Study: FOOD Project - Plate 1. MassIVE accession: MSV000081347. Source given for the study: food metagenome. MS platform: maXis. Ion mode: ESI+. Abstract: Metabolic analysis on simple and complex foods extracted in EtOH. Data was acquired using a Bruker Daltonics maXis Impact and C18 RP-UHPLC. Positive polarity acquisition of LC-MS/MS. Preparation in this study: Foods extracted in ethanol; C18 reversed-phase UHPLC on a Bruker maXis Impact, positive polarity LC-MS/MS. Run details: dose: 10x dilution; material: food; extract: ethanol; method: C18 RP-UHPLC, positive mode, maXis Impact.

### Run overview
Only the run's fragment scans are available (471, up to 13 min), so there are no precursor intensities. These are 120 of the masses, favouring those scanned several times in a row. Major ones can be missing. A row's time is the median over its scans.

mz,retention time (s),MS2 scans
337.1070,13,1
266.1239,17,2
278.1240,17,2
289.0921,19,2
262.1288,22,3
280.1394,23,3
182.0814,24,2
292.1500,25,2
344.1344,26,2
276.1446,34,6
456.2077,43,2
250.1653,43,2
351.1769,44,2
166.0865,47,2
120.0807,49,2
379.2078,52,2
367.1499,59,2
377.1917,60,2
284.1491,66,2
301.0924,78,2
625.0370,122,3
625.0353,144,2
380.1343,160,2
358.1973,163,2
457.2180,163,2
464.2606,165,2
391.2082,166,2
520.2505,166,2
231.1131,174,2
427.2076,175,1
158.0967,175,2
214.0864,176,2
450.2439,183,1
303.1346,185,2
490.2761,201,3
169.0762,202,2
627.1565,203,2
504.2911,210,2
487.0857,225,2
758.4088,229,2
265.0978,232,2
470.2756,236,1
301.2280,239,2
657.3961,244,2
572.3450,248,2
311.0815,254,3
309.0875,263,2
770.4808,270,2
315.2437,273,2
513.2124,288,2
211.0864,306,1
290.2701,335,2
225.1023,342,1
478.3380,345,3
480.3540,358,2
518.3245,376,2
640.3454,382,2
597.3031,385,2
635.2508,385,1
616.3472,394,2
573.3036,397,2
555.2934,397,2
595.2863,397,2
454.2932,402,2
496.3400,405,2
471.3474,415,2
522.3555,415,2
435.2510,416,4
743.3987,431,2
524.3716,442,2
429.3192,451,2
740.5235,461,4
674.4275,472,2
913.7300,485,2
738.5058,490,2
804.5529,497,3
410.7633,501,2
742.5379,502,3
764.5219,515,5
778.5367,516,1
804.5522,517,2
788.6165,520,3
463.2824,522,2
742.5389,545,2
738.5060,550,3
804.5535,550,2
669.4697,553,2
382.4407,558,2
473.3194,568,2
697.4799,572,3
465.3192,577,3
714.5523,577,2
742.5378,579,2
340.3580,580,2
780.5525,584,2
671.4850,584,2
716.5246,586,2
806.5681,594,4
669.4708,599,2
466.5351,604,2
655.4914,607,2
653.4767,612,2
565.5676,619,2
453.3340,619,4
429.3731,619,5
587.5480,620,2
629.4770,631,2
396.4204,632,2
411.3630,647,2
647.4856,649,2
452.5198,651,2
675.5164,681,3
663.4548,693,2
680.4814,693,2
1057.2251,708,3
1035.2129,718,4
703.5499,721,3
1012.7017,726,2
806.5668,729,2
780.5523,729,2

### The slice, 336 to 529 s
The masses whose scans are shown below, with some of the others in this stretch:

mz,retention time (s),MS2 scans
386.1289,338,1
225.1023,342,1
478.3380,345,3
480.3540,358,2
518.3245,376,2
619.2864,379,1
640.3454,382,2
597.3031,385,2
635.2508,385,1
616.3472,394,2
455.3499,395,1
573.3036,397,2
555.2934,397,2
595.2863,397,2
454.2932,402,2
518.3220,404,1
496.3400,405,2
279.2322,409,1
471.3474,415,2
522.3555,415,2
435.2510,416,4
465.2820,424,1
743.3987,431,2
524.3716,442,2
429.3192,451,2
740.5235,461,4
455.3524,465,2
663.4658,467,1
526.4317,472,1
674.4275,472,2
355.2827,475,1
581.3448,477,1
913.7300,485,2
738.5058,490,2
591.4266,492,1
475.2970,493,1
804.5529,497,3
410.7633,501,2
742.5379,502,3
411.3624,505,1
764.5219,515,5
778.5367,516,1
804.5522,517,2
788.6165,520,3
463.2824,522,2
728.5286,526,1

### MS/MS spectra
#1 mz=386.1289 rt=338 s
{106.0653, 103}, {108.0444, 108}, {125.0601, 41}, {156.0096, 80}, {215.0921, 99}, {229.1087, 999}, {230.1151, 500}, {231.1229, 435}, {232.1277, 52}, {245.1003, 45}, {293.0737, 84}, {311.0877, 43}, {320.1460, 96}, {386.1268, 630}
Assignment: C18H20N5O3S+; most likely C18H19N5O3S as [M+H]+. No structure assigned. Likely class: Benzene and substituted derivatives.
Annotated peaks: m/z 106.0653 C7H8N+; m/z 108.0444 C6H6NO+; m/z 125.0601 C7H9O2+; m/z 215.0921 C11H11N4O+; m/z 229.1087 C12H13N4O+; m/z 230.1151 C12H14N4O+•; m/z 231.1229 C12H15N4O+; m/z 293.0737 C17H13N2OS+ (loss of CH7N3O2); m/z 386.1268 C18H20N5O3S+ precursor
Possible structures for C18H19N5O3S [M+H]+ (probability): 11% Nc1ccc(S(=O)(=O)Nc2nc3ccccc3nc2N2CCOCC2)cc1; 89% other

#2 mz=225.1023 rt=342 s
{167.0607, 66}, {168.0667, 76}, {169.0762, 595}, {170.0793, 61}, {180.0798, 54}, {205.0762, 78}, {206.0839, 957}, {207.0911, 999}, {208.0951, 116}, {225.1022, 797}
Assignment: The ion is C14H13N2O+.
Annotated peaks: m/z 167.0607 C11H7N2+ (loss of C3H6O); m/z 169.0762 C11H9N2+ (loss of C3H4O); m/z 180.0798 C13H10N+ (loss of CH3NO); m/z 206.0839 C14H10N2+•; m/z 207.0911 C14H11N2+ (loss of H2O); m/z 225.1022 C14H13N2O+ precursor

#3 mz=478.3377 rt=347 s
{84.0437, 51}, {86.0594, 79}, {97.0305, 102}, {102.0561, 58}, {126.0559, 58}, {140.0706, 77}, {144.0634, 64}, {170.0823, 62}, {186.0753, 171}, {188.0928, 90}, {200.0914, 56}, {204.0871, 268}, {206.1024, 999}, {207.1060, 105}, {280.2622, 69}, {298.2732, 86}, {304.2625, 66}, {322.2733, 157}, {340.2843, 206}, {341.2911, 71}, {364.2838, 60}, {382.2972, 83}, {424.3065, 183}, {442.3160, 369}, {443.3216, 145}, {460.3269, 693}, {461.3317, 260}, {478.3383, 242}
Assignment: C24H48NO8+; most likely C24H47NO8 as [M+H]+. No structure assigned.
Annotated peaks: m/z 84.0437 C4H6NO+; m/z 86.0594 C4H8NO+; m/z 140.0706 C7H10NO2+; m/z 186.0753 C8H12NO4+; m/z 200.0914 C9H14NO4+; m/z 204.0871 C8H14NO5+; m/z 206.1024 C8H16NO5+; m/z 298.2732 C18H36NO2+; m/z 340.2843 C20H38NO3+; m/z 364.2838 C22H38NO3+; m/z 424.3065 C24H42NO5+ (loss of 3 H2O); m/z 442.3160 C24H44NO6+ (loss of 2 H2O); m/z 460.3269 C24H46NO7+ (loss of H2O); m/z 478.3383 C24H48NO8+ precursor

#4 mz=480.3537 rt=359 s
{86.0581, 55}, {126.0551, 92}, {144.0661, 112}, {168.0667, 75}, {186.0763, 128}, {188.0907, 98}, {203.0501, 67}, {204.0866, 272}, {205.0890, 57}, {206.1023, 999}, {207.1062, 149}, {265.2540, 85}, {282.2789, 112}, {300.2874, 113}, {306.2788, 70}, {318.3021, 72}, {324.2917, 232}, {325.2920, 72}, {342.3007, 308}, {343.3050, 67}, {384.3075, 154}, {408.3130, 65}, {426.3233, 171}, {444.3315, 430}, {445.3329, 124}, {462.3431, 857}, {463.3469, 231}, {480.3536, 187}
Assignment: C24H50NO8+; most likely C24H49NO8 as [M+H]+. No structure assigned.
Annotated peaks: m/z 126.0551 C6H8NO2+; m/z 144.0661 C6H10NO3+; m/z 186.0763 C8H12NO4+; m/z 188.0907 C8H14NO4+; m/z 204.0866 C8H14NO5+; m/z 206.1023 C8H16NO5+; m/z 282.2789 C18H36NO+; m/z 342.3007 C20H40NO3+; m/z 444.3315 C24H46NO6+ (loss of 2 H2O); m/z 462.3431 C24H48NO7+ (loss of H2O); m/z 480.3536 C24H50NO8+ precursor

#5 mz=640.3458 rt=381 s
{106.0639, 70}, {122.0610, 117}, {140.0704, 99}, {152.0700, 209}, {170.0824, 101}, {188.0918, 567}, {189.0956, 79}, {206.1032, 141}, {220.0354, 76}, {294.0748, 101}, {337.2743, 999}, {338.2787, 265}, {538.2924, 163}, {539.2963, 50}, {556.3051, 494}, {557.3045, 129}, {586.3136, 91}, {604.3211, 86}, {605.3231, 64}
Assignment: C29H55NO12P+; most likely C29H54NO12P as [M+H]+. No structure assigned. Likely class: Glycerophospholipids.
Annotated peaks: m/z 140.0704 C7H10NO2+; m/z 152.0700 C8H10NO2+; m/z 188.0918 C8H14NO4+; m/z 294.0748 C17H12NO4+; m/z 337.2743 C21H37O3+; m/z 538.2924 C28H45NO7P+; m/z 586.3136 C29H49NO9P+ (loss of 3 H2O)
Possible structures for C29H54NO12P [M+H]+ (probability): 44% CCCCCC=CCC=CCCCCCCCC(=O)OCC(O)COP(=O)(O)OCCNCC1(O)OCC(O)C(O)C1O; 27% CCCCCC=CCC=CCCCCCCCC(=O)OC(CO)COP(=O)(O)OCCNCC1(O)OCC(O)C(O)C1O; 6% Hexosyl LPE 18:2, CCCCCC=CCC=CCCCCCCCC(=O)OC(CO)COP(=O)(O)OCCNC1OC(CO)C(O)C(O)C1O; 23% other

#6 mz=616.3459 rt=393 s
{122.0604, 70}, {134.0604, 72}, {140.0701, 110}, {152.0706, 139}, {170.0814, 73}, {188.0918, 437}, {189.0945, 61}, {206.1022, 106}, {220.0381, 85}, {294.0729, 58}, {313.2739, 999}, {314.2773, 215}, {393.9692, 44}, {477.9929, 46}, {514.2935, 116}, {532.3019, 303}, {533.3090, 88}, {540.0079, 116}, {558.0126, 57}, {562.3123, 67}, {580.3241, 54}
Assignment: C27H55NO12P+; most likely C27H54NO12P as [M+H]+. No structure assigned. Likely class: Glycerophospholipids.
Annotated peaks: m/z 122.0604 C7H8NO+; m/z 134.0604 C8H8NO+; m/z 140.0701 C7H10NO2+; m/z 152.0706 C8H10NO2+; m/z 170.0814 C8H12NO3+; m/z 188.0918 C8H14NO4+; m/z 206.1022 C8H16NO5+; m/z 294.0729 C10H17NO7P+; m/z 313.2739 C19H37O3+; m/z 514.2935 C26H45NO7P+; m/z 532.3019 C26H47NO8P+; m/z 533.3090 C23H50O11P+ (loss of C4H5NO); m/z 562.3123 C27H49NO9P+ (loss of 3 H2O); m/z 580.3241 C27H51NO10P+ (loss of 2 H2O)
Possible structures for C27H54NO12P [M+H]+ (probability): 41% CCCCCCCCCCCCCCCC(=O)OCC(O)COP(=O)(O)OCCNCC1(O)OCC(O)C(O)C1O; 13% CCCCCCCCCCCCCCCC(=O)OC(CO)COP(=O)(O)OCCNCC1(O)OCC(O)C(O)C1O; 46% other

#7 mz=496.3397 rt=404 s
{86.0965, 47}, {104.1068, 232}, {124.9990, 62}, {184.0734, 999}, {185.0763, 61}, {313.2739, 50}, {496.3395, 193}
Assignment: LPC 16:0, C24H50NO7P, [M+H]+; lysophosphatidylcholine by its class-specific fragments.
Annotated peaks: m/z 86.0965 C5H12N+; m/z 104.1068 C5H14NO+; m/z 124.9990 C2H6O4P+; m/z 184.0734 C5H15NO4P+; m/z 313.2739 C19H37O3+; m/z 496.3395 C24H51NO7P+ precursor

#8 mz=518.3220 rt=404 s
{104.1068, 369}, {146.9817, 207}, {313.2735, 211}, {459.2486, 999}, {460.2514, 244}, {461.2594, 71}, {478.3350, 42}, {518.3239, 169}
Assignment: Appears at about the same time as scan 7, and together they fit one molecule, C24H50NO7P, as [M+H]+ there and [M+Na]+ here. [M+Na]+ of C24H50NO7P. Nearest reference: LPC 16:0; the fit is partial.
Annotated peaks: m/z 104.1068 C5H14NO+; m/z 146.9817 C2H5NaO4P+; m/z 313.2735 C19H37O3+; m/z 459.2486 C21H41NaO7P+ (loss of C3H9N); m/z 518.3239 C24H50NNaO7P+ precursor

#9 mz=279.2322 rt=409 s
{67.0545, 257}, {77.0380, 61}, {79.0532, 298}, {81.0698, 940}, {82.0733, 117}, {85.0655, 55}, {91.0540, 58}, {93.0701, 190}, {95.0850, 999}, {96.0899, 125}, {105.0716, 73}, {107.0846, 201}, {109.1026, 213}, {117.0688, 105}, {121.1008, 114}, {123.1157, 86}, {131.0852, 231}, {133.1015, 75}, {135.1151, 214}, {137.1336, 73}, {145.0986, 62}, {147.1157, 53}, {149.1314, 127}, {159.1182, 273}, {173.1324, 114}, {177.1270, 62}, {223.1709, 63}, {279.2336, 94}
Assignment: The ion is C18H31O2+. This ion alone may not settle the call.
Annotated peaks: m/z 67.0545 C5H7+; m/z 77.0380 C6H5+; m/z 81.0698 C6H9+; m/z 85.0655 C5H9O+; m/z 91.0540 C7H7+; m/z 93.0701 C7H9+; m/z 95.0850 C7H11+; m/z 107.0846 C8H11+; m/z 117.0688 C9H9+; m/z 121.1008 C9H13+; m/z 123.1157 C9H15+; m/z 131.0852 C10H11+; m/z 133.1015 C10H13+; m/z 149.1314 C11H17+; m/z 177.1270 C12H17O+; m/z 279.2336 C18H31O2+ precursor

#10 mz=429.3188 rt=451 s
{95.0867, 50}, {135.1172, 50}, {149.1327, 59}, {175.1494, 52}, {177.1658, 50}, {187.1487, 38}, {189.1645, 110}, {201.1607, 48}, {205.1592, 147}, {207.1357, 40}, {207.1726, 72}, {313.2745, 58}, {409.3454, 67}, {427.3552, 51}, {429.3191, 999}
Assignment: Tentatively Laureth-5, CCCCCCCCCCCCOCCOCCOCCOCCOCCO or a related isomer (C22H46O6, [M+Na]+). This ion alone may not settle the call.
Annotated peaks: m/z 135.1172 C10H15+; m/z 149.1327 C11H17+; m/z 187.1487 C14H19+; m/z 189.1645 C14H21+; m/z 205.1592 C14H21O+; m/z 207.1726 C12H24NaO+; m/z 313.2745 C19H37O3+; m/z 429.3191 C22H46NaO6+ precursor

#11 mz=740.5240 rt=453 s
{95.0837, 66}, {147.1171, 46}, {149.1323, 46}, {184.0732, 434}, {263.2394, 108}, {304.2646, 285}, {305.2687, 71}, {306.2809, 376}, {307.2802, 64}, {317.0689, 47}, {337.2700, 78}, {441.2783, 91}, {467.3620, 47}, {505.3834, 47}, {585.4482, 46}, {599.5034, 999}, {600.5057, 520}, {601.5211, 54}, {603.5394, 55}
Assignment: The ion is C41H75NO8P+. Likely class: Glycerophospholipids. This scan alone may not settle the call.
Annotated peaks: m/z 147.1171 C11H15+; m/z 149.1323 C11H17+; m/z 184.0732 C5H15NO4P+; m/z 585.4482 C30H66O8P+; m/z 599.5034 C39H67O4+

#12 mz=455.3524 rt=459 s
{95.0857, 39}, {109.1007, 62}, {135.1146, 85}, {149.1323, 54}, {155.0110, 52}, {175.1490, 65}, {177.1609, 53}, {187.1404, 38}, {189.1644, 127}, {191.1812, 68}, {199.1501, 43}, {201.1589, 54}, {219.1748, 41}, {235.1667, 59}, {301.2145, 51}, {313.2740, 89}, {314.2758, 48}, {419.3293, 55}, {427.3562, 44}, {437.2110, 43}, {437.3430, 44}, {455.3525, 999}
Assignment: The ion is C30H47O3+.

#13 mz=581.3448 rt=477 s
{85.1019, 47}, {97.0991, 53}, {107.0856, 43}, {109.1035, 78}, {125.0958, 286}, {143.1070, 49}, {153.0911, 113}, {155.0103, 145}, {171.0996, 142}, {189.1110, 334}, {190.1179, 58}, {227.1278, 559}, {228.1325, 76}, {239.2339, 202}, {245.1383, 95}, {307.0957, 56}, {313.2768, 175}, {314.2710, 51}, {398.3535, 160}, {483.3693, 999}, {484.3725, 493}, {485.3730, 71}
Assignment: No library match. No formula scored well. By mass alone: 153.0911 C9H13O2+, 125.0958 C8H13O+.

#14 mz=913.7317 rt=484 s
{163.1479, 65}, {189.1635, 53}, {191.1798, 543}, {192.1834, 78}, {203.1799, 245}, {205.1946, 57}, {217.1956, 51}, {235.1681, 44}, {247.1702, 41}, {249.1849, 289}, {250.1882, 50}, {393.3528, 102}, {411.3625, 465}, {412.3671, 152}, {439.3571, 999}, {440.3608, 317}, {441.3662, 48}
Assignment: The ion is C60H97O6+.
Annotated peaks: m/z 163.1479 C12H19+; m/z 189.1635 C14H21+; m/z 191.1798 C14H23+; m/z 203.1799 C15H23+; m/z 205.1946 C15H25+; m/z 217.1956 C16H25+; m/z 235.1681 C15H23O2+; m/z 249.1849 C16H25O2+; m/z 411.3625 C29H47O+; m/z 439.3571 C30H47O2+

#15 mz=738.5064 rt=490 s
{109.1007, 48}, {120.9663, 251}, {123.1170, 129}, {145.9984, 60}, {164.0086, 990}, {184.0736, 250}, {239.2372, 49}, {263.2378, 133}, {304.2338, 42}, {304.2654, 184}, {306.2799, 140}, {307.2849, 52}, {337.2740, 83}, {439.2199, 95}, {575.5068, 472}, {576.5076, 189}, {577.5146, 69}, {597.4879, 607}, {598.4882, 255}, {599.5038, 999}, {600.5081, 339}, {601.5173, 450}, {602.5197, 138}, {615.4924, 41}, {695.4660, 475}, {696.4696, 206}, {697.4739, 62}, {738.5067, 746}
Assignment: The ion is C39H74NNaO8P+.
Annotated peaks: m/z 109.1007 C8H13+; m/z 123.1170 C9H15+; m/z 145.9984 C2H6NNaO3P+; m/z 164.0086 C2H8NNaO4P+; m/z 239.2372 C16H31O+; m/z 306.2799 C20H36NO+; m/z 337.2740 C21H37O3+; m/z 577.5146 C35H70NaO4+; m/z 601.5173 C37H70NaO4+; m/z 738.5067 C39H74NNaO8P+ precursor

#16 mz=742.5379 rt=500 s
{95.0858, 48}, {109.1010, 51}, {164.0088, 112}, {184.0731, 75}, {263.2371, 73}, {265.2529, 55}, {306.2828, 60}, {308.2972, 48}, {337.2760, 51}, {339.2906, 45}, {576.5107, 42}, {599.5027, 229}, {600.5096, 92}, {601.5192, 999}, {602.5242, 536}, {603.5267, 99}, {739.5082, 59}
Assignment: The ion is C41H77NO8P+. Likely class: Glycerophospholipids.
Annotated peaks: m/z 95.0858 C7H11+; m/z 109.1010 C8H13+; m/z 184.0731 C5H15NO4P+; m/z 263.2371 C18H31O+; m/z 265.2529 C18H33O+; m/z 576.5107 C33H71NO4P+; m/z 599.5027 C39H67O4+; m/z 600.5096 C35H71NO4P+; m/z 601.5192 C39H69O4+; m/z 602.5242 C39H70O4+•

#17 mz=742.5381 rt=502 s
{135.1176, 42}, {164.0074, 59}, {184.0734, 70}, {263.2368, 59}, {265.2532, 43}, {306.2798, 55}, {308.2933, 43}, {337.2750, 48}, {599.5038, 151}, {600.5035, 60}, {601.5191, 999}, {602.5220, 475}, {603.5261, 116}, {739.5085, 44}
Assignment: The ion is C41H77NO8P+. Likely class: Glycerophospholipids.
Annotated peaks: m/z 135.1176 C10H15+; m/z 184.0734 C5H15NO4P+; m/z 263.2368 C18H31O+; m/z 265.2532 C18H33O+; m/z 306.2798 C20H36NO+; m/z 599.5038 C39H67O4+; m/z 601.5191 C39H69O4+

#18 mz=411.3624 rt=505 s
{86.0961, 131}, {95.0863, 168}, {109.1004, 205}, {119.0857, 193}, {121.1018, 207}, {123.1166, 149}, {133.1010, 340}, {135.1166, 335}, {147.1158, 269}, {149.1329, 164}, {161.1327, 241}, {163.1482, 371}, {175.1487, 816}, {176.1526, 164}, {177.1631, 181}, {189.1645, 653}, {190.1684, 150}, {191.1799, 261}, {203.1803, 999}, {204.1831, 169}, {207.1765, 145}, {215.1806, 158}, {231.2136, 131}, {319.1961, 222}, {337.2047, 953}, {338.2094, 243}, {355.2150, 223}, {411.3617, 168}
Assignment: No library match. No formula scored well. By mass alone: 163.1482 C12H19+, 161.1327 C12H17+, 149.1329 C11H17+, 135.1166 C10H15+, 133.1010 C10H13+, 123.1166 C9H15+, 119.0857 C9H11+, 86.0961 C5H12N+.

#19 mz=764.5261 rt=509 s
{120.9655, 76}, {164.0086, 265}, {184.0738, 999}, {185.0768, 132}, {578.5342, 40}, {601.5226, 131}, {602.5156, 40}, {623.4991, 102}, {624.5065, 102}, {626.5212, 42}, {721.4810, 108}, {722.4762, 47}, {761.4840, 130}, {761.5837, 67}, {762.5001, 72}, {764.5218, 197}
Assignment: Formula only (level 4): ion C43H75NO8P+; adduct uncertain.
Annotated peaks: m/z 184.0738 C5H15NO4P+; m/z 601.5226 C42H67NO+•; m/z 602.5156 C38H68NO4+; m/z 721.4810 C41H70O8P+ (loss of C2H5N); m/z 722.4762 C40H69NO8P+ (loss of C3H6); m/z 764.5218 C43H75NO8P+ precursor

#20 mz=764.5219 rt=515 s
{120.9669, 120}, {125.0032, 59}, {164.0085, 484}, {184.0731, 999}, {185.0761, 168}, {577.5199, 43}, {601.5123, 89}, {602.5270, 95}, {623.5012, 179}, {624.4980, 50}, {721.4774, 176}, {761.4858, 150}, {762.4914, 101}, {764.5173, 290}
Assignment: The ion is C41H76NNaO8P+. Likely class: Glycerophospholipids.
Annotated peaks: m/z 164.0085 C2H8NNaO4P+; m/z 577.5199 C37H69O4+; m/z 721.4774 C39H71NaO8P+ (loss of C2H5N); m/z 764.5173 C41H76NNaO8P+ precursor

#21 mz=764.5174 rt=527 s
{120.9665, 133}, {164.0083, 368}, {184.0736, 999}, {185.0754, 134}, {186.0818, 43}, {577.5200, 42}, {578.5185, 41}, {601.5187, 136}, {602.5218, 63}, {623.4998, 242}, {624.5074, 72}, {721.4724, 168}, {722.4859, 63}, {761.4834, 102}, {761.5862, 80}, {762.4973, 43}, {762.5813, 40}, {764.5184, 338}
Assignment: Tentative composition C41H76NNaO8P+. Likely class: Glycerophospholipids.
Annotated peaks: m/z 164.0083 C2H8NNaO4P+; m/z 577.5200 C37H69O4+; m/z 601.5187 C39H69O4+; m/z 623.4998 C39H68NaO4+; m/z 624.5074 C35H72NNaO4P+; m/z 764.5184 C41H76NNaO8P+ precursor

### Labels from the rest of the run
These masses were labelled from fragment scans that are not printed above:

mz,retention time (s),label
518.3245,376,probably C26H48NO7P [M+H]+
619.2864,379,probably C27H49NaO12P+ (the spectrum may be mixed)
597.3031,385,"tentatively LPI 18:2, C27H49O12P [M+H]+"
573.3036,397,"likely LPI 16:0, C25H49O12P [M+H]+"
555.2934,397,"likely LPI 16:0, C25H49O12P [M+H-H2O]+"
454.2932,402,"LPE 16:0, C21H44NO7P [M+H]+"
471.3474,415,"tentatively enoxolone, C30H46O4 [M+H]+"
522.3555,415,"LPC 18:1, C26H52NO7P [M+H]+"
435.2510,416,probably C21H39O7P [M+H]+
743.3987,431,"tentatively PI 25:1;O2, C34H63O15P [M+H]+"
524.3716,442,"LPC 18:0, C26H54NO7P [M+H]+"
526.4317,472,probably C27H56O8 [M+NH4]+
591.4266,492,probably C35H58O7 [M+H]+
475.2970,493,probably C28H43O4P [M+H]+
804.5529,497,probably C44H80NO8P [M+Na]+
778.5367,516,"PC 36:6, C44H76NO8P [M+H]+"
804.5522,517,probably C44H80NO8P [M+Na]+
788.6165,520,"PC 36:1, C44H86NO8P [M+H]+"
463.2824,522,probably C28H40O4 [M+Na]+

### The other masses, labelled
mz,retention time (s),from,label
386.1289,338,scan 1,probably C18H19N5O3S [M+H]+
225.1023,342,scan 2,C14H13N2O+
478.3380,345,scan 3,probably C24H47NO8 [M+H]+
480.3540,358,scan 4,probably C24H49NO8 [M+H]+
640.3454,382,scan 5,probably C29H54NO12P [M+H]+
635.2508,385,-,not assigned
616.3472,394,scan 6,probably C27H54NO12P [M+H]+
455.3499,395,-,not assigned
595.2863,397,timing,probably [M+Na]+ of the molecule that gives 573.3036 (likely LPI 16:0)
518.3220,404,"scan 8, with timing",probably [M+Na]+ of the molecule that gives 496.3400 (LPC 16:0)
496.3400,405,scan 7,"LPC 16:0, C24H50NO7P [M+H]+"
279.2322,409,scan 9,probably C18H31O2+
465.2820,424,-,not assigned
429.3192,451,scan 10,"tentatively Laureth-5 or an isomer, C22H46O6 [M+Na]+, usually a lab contaminant"
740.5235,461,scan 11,probably C41H75NO8P+
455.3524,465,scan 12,probably C30H47O3+
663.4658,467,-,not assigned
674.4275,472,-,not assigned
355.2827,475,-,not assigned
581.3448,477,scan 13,not assigned
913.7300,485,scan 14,C60H97O6+
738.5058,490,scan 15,C39H74NNaO8P+
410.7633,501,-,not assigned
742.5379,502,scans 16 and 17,C41H77NO8P+
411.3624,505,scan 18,not assigned
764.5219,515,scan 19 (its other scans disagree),C43H75NO8P+
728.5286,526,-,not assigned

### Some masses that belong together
- At 397 s, 2 masses probably come from one molecule, likely LPI 16:0 (C25H49O12P): 573.3036 [M+H]+ and 595.2863 [M+Na]+.
- At 405 s, 2 masses probably come from one molecule, LPC 16:0 (C24H50NO7P): 496.3400 [M+H]+ and 518.3220 [M+Na]+.